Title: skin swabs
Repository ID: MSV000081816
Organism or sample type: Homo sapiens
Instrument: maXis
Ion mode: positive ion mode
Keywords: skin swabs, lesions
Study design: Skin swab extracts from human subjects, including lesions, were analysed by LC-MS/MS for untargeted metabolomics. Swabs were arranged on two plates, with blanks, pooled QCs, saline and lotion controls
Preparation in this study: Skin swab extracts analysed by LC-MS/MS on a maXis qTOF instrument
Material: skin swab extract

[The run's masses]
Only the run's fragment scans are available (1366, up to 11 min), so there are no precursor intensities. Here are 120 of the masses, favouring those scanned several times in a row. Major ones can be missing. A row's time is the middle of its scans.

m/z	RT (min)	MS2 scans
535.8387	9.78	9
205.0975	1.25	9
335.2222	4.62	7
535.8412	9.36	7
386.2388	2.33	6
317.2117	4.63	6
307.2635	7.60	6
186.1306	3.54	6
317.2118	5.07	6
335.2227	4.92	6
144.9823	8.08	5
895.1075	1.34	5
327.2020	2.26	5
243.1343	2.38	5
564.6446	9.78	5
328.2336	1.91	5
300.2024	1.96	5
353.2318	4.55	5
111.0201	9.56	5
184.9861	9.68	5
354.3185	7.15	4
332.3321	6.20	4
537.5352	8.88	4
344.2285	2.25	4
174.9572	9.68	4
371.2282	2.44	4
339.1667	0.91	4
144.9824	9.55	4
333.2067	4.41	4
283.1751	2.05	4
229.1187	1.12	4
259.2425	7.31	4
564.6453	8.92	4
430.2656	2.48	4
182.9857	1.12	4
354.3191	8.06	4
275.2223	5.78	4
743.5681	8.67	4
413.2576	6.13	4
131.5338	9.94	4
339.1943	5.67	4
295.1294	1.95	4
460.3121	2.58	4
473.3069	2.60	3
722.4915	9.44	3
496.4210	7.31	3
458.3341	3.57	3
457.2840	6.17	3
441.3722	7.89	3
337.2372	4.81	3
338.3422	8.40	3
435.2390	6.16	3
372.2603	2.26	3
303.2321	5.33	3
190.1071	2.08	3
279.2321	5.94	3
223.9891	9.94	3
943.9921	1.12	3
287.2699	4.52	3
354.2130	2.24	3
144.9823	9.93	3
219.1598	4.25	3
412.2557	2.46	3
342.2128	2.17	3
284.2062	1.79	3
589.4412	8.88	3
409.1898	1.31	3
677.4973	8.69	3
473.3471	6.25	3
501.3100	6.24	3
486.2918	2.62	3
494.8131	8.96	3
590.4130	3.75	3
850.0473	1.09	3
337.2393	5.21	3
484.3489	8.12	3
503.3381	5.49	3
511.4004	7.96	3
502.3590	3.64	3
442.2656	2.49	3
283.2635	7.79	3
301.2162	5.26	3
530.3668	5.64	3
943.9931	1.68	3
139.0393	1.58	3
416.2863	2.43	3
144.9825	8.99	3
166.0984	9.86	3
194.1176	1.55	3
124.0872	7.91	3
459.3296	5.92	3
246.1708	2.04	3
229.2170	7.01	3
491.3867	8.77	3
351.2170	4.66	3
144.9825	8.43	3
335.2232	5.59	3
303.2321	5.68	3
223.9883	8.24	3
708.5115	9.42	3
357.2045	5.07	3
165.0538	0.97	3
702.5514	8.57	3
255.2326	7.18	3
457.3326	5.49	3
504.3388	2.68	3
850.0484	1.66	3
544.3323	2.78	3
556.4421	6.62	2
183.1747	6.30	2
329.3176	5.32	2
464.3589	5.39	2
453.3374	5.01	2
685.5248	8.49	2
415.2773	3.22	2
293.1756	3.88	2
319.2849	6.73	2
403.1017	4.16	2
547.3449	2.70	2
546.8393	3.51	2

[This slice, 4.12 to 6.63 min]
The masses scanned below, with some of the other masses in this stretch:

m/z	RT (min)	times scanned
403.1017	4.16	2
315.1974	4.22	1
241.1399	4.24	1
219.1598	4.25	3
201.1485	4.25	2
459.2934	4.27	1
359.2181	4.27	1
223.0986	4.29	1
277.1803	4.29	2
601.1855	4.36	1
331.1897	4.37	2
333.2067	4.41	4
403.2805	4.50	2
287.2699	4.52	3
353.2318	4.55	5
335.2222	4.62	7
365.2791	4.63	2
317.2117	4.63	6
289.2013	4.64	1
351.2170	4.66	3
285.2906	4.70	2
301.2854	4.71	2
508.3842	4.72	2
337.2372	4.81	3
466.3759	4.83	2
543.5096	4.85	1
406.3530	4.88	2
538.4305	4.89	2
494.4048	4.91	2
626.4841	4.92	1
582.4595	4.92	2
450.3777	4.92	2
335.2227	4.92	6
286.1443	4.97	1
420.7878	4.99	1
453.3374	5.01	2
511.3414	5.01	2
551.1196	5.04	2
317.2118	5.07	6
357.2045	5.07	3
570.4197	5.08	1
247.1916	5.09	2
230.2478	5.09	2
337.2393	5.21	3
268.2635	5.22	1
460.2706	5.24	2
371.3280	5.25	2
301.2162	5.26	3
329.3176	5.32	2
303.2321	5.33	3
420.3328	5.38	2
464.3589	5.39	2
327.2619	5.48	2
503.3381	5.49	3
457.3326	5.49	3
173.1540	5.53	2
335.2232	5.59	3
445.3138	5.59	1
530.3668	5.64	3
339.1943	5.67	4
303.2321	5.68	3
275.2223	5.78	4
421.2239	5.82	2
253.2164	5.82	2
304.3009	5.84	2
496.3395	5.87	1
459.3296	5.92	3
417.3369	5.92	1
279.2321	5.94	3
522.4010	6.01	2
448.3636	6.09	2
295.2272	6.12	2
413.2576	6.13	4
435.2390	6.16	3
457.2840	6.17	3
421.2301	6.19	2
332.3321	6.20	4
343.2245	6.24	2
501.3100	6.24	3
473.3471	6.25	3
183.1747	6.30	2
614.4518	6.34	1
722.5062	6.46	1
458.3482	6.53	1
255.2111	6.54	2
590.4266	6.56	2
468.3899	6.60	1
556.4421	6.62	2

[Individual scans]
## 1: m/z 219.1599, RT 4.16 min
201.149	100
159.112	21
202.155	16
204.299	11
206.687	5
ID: Likely formula C11H22O4 ([M+H]+, ion C11H23O4+).
Peak assignments: 201.149 = C11H21O3+

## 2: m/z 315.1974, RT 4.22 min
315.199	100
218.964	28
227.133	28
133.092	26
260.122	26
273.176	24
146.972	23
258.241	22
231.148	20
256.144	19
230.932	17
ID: Tentative composition C20H27O3+. A better scan would help confirm this. Some main peaks are unassigned, so the spectrum may be mixed.

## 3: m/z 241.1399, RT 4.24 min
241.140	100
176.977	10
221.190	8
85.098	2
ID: Appears at about the same time as scan 1, and the two masses fit one molecule, C11H22O4, as [M+H]+ there and [M+Na]+ here. The ion is then C11H22NaO4+.

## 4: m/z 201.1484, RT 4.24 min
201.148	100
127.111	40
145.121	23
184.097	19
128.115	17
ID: Likely formula C11H20O3 ([M+H]+, ion C11H21O3+).
Peak assignments: 127.111 = C8H15O+; 145.121 = C8H17O2+; 201.148 = C11H21O3+ precursor
Ranked candidates for C11H20O3 [M+H]+: 0.28 oxetan-3-yl octanoate, CCCCCCCC(=O)OC1COC1; 0.05 propanoyl octanoate, CCCCCCCC(=O)OC(=O)CC; 0.67 not listed

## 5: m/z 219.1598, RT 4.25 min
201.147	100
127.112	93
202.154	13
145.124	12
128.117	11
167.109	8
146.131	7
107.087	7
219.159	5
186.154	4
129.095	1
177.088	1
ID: A weak lead: MG 8:0, C11H22O4, [M+H]+.
Peak assignments: 107.087 = C8H11+; 127.112 = C8H15O+; 201.147 = C11H21O3+; 219.159 = C11H23O4+ precursor

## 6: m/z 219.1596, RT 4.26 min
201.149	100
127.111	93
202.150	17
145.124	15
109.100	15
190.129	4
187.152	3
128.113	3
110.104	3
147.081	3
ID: A weak lead: MG 8:0, C11H22O4, [M+H]+.
Peak assignments: 109.100 = C8H13+; 127.111 = C8H15O+; 145.124 = C8H17O2+; 201.149 = C11H21O3+

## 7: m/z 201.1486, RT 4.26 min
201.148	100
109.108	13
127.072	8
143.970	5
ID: Tentative composition C11H21O3+. A better scan would help confirm this.

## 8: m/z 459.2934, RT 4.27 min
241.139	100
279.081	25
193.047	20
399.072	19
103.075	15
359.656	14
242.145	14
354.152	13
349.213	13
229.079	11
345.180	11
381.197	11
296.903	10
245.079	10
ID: Appears at about the same time as scan 5, and together they fit one molecule, C11H22O4, as [M+H]+ there and [2M+Na]+ here. The ion is then C22H44NaO8+.

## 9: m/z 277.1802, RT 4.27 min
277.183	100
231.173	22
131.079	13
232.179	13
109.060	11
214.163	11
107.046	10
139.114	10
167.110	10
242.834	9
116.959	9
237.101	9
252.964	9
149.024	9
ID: Ion formula C17H25O3+; adduct and structure open. A better scan would help confirm this.

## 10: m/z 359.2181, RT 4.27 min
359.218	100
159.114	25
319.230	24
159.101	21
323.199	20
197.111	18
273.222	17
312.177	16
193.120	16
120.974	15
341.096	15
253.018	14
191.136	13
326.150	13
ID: Tentative composition C20H32NaO4+. A better scan would help confirm this.

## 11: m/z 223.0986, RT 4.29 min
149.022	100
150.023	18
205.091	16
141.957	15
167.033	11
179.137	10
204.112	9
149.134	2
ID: Candidate ion formulas, none certain: C12H15O4+ 0.50. The first would be C12H14O4 as [M+H]+. Under C12H15O4+: assigned product ions: 167.033 C8H7O4+, 149.022 C8H5O3+. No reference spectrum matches.

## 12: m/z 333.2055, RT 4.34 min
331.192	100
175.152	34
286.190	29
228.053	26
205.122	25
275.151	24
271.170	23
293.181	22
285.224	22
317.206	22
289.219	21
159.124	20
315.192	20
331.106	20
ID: Tentative composition C20H29O4+.

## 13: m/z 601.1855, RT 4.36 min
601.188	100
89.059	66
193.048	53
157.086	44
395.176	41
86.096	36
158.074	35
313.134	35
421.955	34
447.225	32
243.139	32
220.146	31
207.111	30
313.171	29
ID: By mass alone: 89.059 C4H9O2+, 86.096 C5H12N+. No formula scored well. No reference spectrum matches.

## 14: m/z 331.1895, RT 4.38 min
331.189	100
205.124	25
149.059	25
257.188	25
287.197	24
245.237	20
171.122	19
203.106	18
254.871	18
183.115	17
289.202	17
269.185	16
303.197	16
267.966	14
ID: Tentative composition C20H27O4+. A better scan would help confirm this.
Peak assignments: 149.059 = C9H9O2+; 183.115 = C14H15+; 203.106 = C13H15O2+; 205.124 = C13H17O2+; 257.188 = C18H25O+; 287.197 = C19H27O2+; 303.197 = C19H27O3+; 331.189 = C20H27O4+ precursor

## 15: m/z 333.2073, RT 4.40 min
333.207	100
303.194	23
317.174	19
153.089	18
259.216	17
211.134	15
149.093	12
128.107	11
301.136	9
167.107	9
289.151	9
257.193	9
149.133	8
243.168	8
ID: Tentative composition C20H29O4+. A better scan would help confirm this.

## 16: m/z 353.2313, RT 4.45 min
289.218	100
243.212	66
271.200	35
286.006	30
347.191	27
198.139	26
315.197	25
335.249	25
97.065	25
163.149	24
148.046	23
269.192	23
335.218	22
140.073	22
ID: Likely formula C20H32O5 ([M+H]+, ion C20H33O5+).

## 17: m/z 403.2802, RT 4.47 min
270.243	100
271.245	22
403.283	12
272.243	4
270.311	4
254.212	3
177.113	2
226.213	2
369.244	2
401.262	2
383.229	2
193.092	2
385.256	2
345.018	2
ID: Tentative composition C20H39N2O6+.
Peak assignments: 270.243 = C16H32NO2+; 403.283 = C20H39N2O6+ precursor
Ranked candidates for C20H38N2O6 [M+H]+: 0.43 CCCCCCCCCCCC(=O)N(CCO)CCN(CC(=O)O)CC(=O)O; 0.57 not listed

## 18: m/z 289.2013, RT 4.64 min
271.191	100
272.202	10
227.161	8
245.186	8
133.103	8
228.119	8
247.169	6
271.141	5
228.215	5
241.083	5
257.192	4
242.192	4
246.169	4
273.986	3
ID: Losses from the precursor: H2O to 271.191. Candidate ion formulas, none certain: C16H25N4O+ 0.28; C15H29O5+ 0.23. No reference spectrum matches.

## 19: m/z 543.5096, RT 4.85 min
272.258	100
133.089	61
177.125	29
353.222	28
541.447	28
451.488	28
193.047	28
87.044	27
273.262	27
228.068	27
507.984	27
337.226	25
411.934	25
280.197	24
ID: Possibly a dimer of the ion at 272.258. By mass alone: 87.044 C4H7O2+. Candidate ion formulas, none certain: C32H67N2O4+ 0.10. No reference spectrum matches.

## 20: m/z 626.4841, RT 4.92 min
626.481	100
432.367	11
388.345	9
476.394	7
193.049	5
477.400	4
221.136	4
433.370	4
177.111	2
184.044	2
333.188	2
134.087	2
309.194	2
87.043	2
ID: Tentative composition C32H68NO10+. This spectrum alone may not be enough to confirm it.
Peak assignments: 87.043 = C4H7O2+; 177.111 = C8H17O4+; 184.044 = C4H10NO7+; 193.049 = C10H9O4+; 221.136 = C10H21O5+; 388.345 = C22H46NO4+; 432.367 = C24H50NO5+; 476.394 = C26H54NO6+; 626.481 = C32H68NO10+ precursor

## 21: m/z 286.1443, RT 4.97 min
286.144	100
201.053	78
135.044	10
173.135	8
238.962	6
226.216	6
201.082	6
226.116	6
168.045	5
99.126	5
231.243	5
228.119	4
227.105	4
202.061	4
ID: Ion formula C17H20NO3+; adduct and structure open. Class: Benzodioxoles.
Peak assignments: 135.044 = C8H7O2+; 168.045 = C11H6NO+; 201.053 = C12H9O3+; 227.105 = C15H15O2+; 286.144 = C17H20NO3+ precursor

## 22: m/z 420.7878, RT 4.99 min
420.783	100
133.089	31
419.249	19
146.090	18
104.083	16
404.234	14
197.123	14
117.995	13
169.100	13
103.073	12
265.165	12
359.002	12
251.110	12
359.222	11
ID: By mass alone: 146.090 C5H12N3O2+, 104.083 C3H10N3O+. No formula scored well. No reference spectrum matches.

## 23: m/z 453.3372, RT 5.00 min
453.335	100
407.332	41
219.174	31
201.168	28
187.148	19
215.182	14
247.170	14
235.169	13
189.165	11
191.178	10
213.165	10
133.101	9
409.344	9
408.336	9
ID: Ion formula C30H45O3+; adduct and structure open. Class: Prenol lipids.
Peak assignments: 133.101 = C10H13+; 187.148 = C14H19+; 189.165 = C14H21+; 191.178 = C14H23+; 213.165 = C16H21+; 215.182 = C16H23+; 219.174 = C15H23O+; 235.169 = C15H23O2+; 247.170 = C16H23O2+; 407.332 = C29H43O+; 409.344 = C29H45O+; 453.335 = C30H45O3+ precursor

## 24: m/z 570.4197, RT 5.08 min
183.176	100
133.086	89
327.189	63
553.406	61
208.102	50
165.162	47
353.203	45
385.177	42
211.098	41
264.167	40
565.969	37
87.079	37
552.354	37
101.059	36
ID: No formula scored well. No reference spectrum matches.

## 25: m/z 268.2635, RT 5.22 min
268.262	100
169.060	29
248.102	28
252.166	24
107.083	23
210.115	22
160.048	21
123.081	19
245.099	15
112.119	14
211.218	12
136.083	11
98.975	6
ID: Tentative composition C17H34NO+. Another ion of the same compound would help confirm this. Some main peaks are unassigned, so the spectrum may be mixed.

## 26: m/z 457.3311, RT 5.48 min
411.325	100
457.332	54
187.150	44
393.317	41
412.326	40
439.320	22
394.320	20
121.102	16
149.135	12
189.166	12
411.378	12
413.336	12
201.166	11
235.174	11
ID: Ion formula C29H45O4+; adduct and structure open.
Peak assignments: 121.102 = C9H13+; 393.317 = C28H41O+; 411.325 = C28H43O2+; 439.320 = C29H43O3+; 457.332 = C29H45O4+ precursor

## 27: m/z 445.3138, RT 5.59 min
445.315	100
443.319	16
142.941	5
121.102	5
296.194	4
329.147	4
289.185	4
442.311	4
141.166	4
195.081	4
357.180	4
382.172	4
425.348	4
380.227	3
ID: By mass alone: 121.102 C9H13+. No formula scored well. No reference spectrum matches.

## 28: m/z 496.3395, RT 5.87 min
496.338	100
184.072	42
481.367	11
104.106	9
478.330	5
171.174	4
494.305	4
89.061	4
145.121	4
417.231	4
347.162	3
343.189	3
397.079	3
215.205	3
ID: [M+H]+ of LPC 16:0, C24H50NO7P (rule-based lipid annotation).
Peak assignments: 104.106 = C5H14NO+; 145.121 = C8H17O2+; 171.174 = C11H23O+; 184.072 = C5H15NO4P+; 343.189 = C14H32O7P+; 478.330 = C24H49NO6P+; 496.338 = C24H51NO7P+ precursor

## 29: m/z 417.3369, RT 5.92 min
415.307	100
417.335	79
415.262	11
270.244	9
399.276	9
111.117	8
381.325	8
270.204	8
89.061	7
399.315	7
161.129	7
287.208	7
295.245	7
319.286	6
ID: By mass alone: 111.117 C8H15+, 89.061 C4H9O2+. No formula scored well. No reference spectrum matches.

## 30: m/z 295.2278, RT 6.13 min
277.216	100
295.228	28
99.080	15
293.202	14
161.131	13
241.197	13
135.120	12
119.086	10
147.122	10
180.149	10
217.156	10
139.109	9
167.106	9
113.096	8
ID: Ion formula C18H31O3+; adduct and structure open.
Peak assignments: 99.080 = C6H11O+; 113.096 = C7H13O+; 119.086 = C9H11+; 161.131 = C12H17+; 167.106 = C10H15O2+; 241.197 = C18H25+; 277.216 = C18H29O2+; 295.228 = C18H31O3+ precursor

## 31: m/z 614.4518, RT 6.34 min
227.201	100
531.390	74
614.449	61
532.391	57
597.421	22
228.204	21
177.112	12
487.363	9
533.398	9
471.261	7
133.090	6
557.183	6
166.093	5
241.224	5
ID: Tentatively CCCCCCCCCCCC(=O)OCCOCCOCCOCCOCCOCCOCCOCCOCCO or a related isomer (C30H60O11, [M+NH4]+). A better scan would help confirm this.
Peak assignments: 177.112 = C8H17O4+; 227.201 = C14H27O2+; 487.363 = C27H51O7+; 531.390 = C29H55O8+; 533.398 = C29H57O8+; 597.421 = C30H61O11+; 614.449 = C30H64NO11+ precursor

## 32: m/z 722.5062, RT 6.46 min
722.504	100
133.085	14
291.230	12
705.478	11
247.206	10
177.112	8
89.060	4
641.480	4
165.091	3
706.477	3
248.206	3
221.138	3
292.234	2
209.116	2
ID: Ion formula C37H72NO12+; adduct and structure open.
Peak assignments: 89.060 = C4H9O2+; 133.085 = C6H13O3+; 165.091 = C10H13O2+; 177.112 = C8H17O4+; 209.116 = C12H17O3+; 221.138 = C10H21O5+; 247.206 = C17H27O+; 291.230 = C19H31O2+; 641.480 = C33H69O11+; 705.478 = C37H69O12+; 706.477 = C36H68NO12+; 722.504 = C37H72NO12+ precursor

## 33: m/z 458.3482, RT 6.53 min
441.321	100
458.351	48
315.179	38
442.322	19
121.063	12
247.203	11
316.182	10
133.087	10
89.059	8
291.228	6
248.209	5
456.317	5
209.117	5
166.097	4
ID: Likely formula C25H44O6 ([M+NH4]+, ion C25H48NO6+). Class: Benzene and substituted derivatives.
Peak assignments: 121.063 = C8H9O+; 209.117 = C12H17O3+; 247.203 = C17H27O+; 315.179 = C16H27O6+; 441.321 = C25H45O6+; 458.351 = C25H48NO6+ precursor
Ranked candidates for C25H44O6 [M+NH4]+: 0.50 CCCCCCC(C)(C)c1ccc(OCCOCCOCCOCCOCCO)cc1; 0.06 CCCCCCCCCc1ccc(OCCOCCOCCOCCOCCO)cc1; 0.04 CCC(C)CCC(CC)c1ccc(OCCOCCOCCOCCOCCO)cc1; 0.04 CCCCCC(C)(CC)c1ccc(OCCOCCOCCOCCOCCO)cc1; 0.36 not listed

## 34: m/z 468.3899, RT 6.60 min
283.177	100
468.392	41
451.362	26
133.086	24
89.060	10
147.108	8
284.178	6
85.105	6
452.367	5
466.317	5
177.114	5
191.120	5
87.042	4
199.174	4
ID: Likely formula C24H50O7 ([M+NH4]+, ion C24H54NO7+). Class: Organooxygen compounds.
Peak assignments: 283.177 = C12H27O7+; 451.362 = C24H51O7+; 468.392 = C24H54NO7+ precursor
Ranked candidates for C24H50O7 [M+NH4]+: 0.45 Hexaethylene glycol monododecyl ether, CCCCCCCCCCCCOCCOCCOCCOCCOCCOCCO; 0.04 CCCCCCCCCCC(C)OCCOCCOCCOCCOCCOCCO (in silico); 0.03 CCCCCCCC(CCCC)OCCOCCOCCOCCOCCOCCO; 0.48 not listed

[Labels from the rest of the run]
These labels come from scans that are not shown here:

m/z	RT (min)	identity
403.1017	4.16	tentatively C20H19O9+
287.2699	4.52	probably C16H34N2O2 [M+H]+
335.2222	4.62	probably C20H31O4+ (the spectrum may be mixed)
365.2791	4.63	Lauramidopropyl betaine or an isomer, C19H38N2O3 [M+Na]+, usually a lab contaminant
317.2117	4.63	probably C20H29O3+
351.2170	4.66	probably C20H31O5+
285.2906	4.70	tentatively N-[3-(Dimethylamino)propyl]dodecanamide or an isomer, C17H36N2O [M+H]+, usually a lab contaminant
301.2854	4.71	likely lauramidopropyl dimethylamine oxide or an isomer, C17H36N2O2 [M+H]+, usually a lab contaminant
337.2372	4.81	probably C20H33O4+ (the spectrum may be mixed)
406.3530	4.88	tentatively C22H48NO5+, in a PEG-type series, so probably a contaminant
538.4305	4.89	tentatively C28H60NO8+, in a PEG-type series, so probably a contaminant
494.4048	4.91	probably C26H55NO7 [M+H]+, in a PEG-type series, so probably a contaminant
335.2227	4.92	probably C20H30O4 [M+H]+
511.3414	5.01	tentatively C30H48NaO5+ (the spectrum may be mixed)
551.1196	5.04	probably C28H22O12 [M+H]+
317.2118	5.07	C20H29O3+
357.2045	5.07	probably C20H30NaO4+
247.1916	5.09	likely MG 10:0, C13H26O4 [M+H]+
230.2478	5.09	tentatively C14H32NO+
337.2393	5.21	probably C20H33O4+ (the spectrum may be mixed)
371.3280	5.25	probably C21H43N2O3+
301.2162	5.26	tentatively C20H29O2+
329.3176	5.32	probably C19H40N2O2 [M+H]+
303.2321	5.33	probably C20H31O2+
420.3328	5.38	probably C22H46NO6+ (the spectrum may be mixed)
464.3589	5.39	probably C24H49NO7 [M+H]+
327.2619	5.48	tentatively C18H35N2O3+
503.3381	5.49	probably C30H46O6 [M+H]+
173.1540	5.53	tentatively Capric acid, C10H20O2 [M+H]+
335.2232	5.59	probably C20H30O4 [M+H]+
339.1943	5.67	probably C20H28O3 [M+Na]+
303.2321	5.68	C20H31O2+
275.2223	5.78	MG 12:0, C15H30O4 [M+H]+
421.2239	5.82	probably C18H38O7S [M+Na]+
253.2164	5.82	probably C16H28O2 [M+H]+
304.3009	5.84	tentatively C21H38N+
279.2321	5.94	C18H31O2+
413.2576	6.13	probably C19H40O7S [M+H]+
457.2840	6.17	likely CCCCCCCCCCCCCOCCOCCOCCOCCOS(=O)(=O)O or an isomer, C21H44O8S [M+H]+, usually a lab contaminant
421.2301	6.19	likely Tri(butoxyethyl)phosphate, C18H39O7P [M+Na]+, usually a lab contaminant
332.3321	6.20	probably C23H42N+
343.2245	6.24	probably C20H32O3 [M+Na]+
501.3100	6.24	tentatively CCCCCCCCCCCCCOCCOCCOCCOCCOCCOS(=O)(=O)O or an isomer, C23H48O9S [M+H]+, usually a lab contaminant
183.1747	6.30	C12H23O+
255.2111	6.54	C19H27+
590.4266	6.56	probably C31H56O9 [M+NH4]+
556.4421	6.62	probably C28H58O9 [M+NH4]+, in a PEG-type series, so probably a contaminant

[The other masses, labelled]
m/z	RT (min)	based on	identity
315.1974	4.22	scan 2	tentatively C20H27O3+ (the spectrum may be mixed)
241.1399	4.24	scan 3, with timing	probably [M+Na]+ of the molecule that gives 219.1598 (tentatively MG 8:0)
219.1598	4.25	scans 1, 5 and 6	tentatively MG 8:0, C11H22O4 [M+H]+
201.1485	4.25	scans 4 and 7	probably C11H20O3 [M+H]+
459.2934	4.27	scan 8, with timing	probably [2M+Na]+ of the molecule that gives 219.1598 (tentatively MG 8:0)
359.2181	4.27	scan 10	tentatively C20H32NaO4+
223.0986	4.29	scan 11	unassigned
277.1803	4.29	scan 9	probably C17H25O3+
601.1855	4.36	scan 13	unassigned
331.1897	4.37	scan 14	tentatively C20H27O4+
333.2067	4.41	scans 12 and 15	tentatively C20H29O4+
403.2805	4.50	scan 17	tentatively C20H39N2O6+
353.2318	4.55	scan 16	probably C20H32O5 [M+H]+
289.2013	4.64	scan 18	unassigned
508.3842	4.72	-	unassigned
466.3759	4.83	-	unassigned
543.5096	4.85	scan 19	unassigned
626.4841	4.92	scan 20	tentatively C32H68NO10+, in a PEG-type series, so probably a contaminant
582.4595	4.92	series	likely a PEG-type polymer or detergent, in a series with steps of C2H4O
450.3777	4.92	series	likely a PEG-type polymer or detergent, in a series with steps of C2H4O
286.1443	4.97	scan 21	C17H20NO3+
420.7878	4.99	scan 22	unassigned
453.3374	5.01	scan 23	C30H45O3+
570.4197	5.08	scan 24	unassigned
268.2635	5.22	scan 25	tentatively C17H34NO+ (the spectrum may be mixed)
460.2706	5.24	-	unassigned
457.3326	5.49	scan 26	C29H45O4+
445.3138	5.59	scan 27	unassigned
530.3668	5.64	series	likely a PEG-type polymer or detergent, in a series with steps of C2H4O
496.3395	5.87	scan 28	LPC 16:0, C24H50NO7P [M+H]+
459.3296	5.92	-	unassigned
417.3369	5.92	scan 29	unassigned
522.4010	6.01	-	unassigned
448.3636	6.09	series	likely a PEG-type polymer or detergent, in a series with steps of C2H4O
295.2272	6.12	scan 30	C18H31O3+
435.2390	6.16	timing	probably [M+Na]+ of the molecule that gives 413.2576 (C19H40O7S)
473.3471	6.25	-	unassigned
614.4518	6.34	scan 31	tentatively CCCCCCCCCCCC(=O)OCCOCCOCCOCCOCCOCCOCCOCCOCCO or an isomer, C30H60O11 [M+NH4]+, usually a lab contaminant
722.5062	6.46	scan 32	C37H72NO12+
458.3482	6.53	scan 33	probably C25H44O6 [M+NH4]+
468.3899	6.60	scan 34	probably C24H50O7 [M+NH4]+, in a PEG-type series, so probably a contaminant

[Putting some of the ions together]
- At 4.25 min, 3 masses probably come from one molecule, tentatively MG 8:0 (C11H22O4): 219.1598 [M+H]+, 241.1399 [M+Na]+ and 459.2934 [2M+Na]+.
- At 6.13 min, 2 masses probably come from one molecule, C19H40O7S: 413.2576 [M+H]+ and 435.2390 [M+Na]+.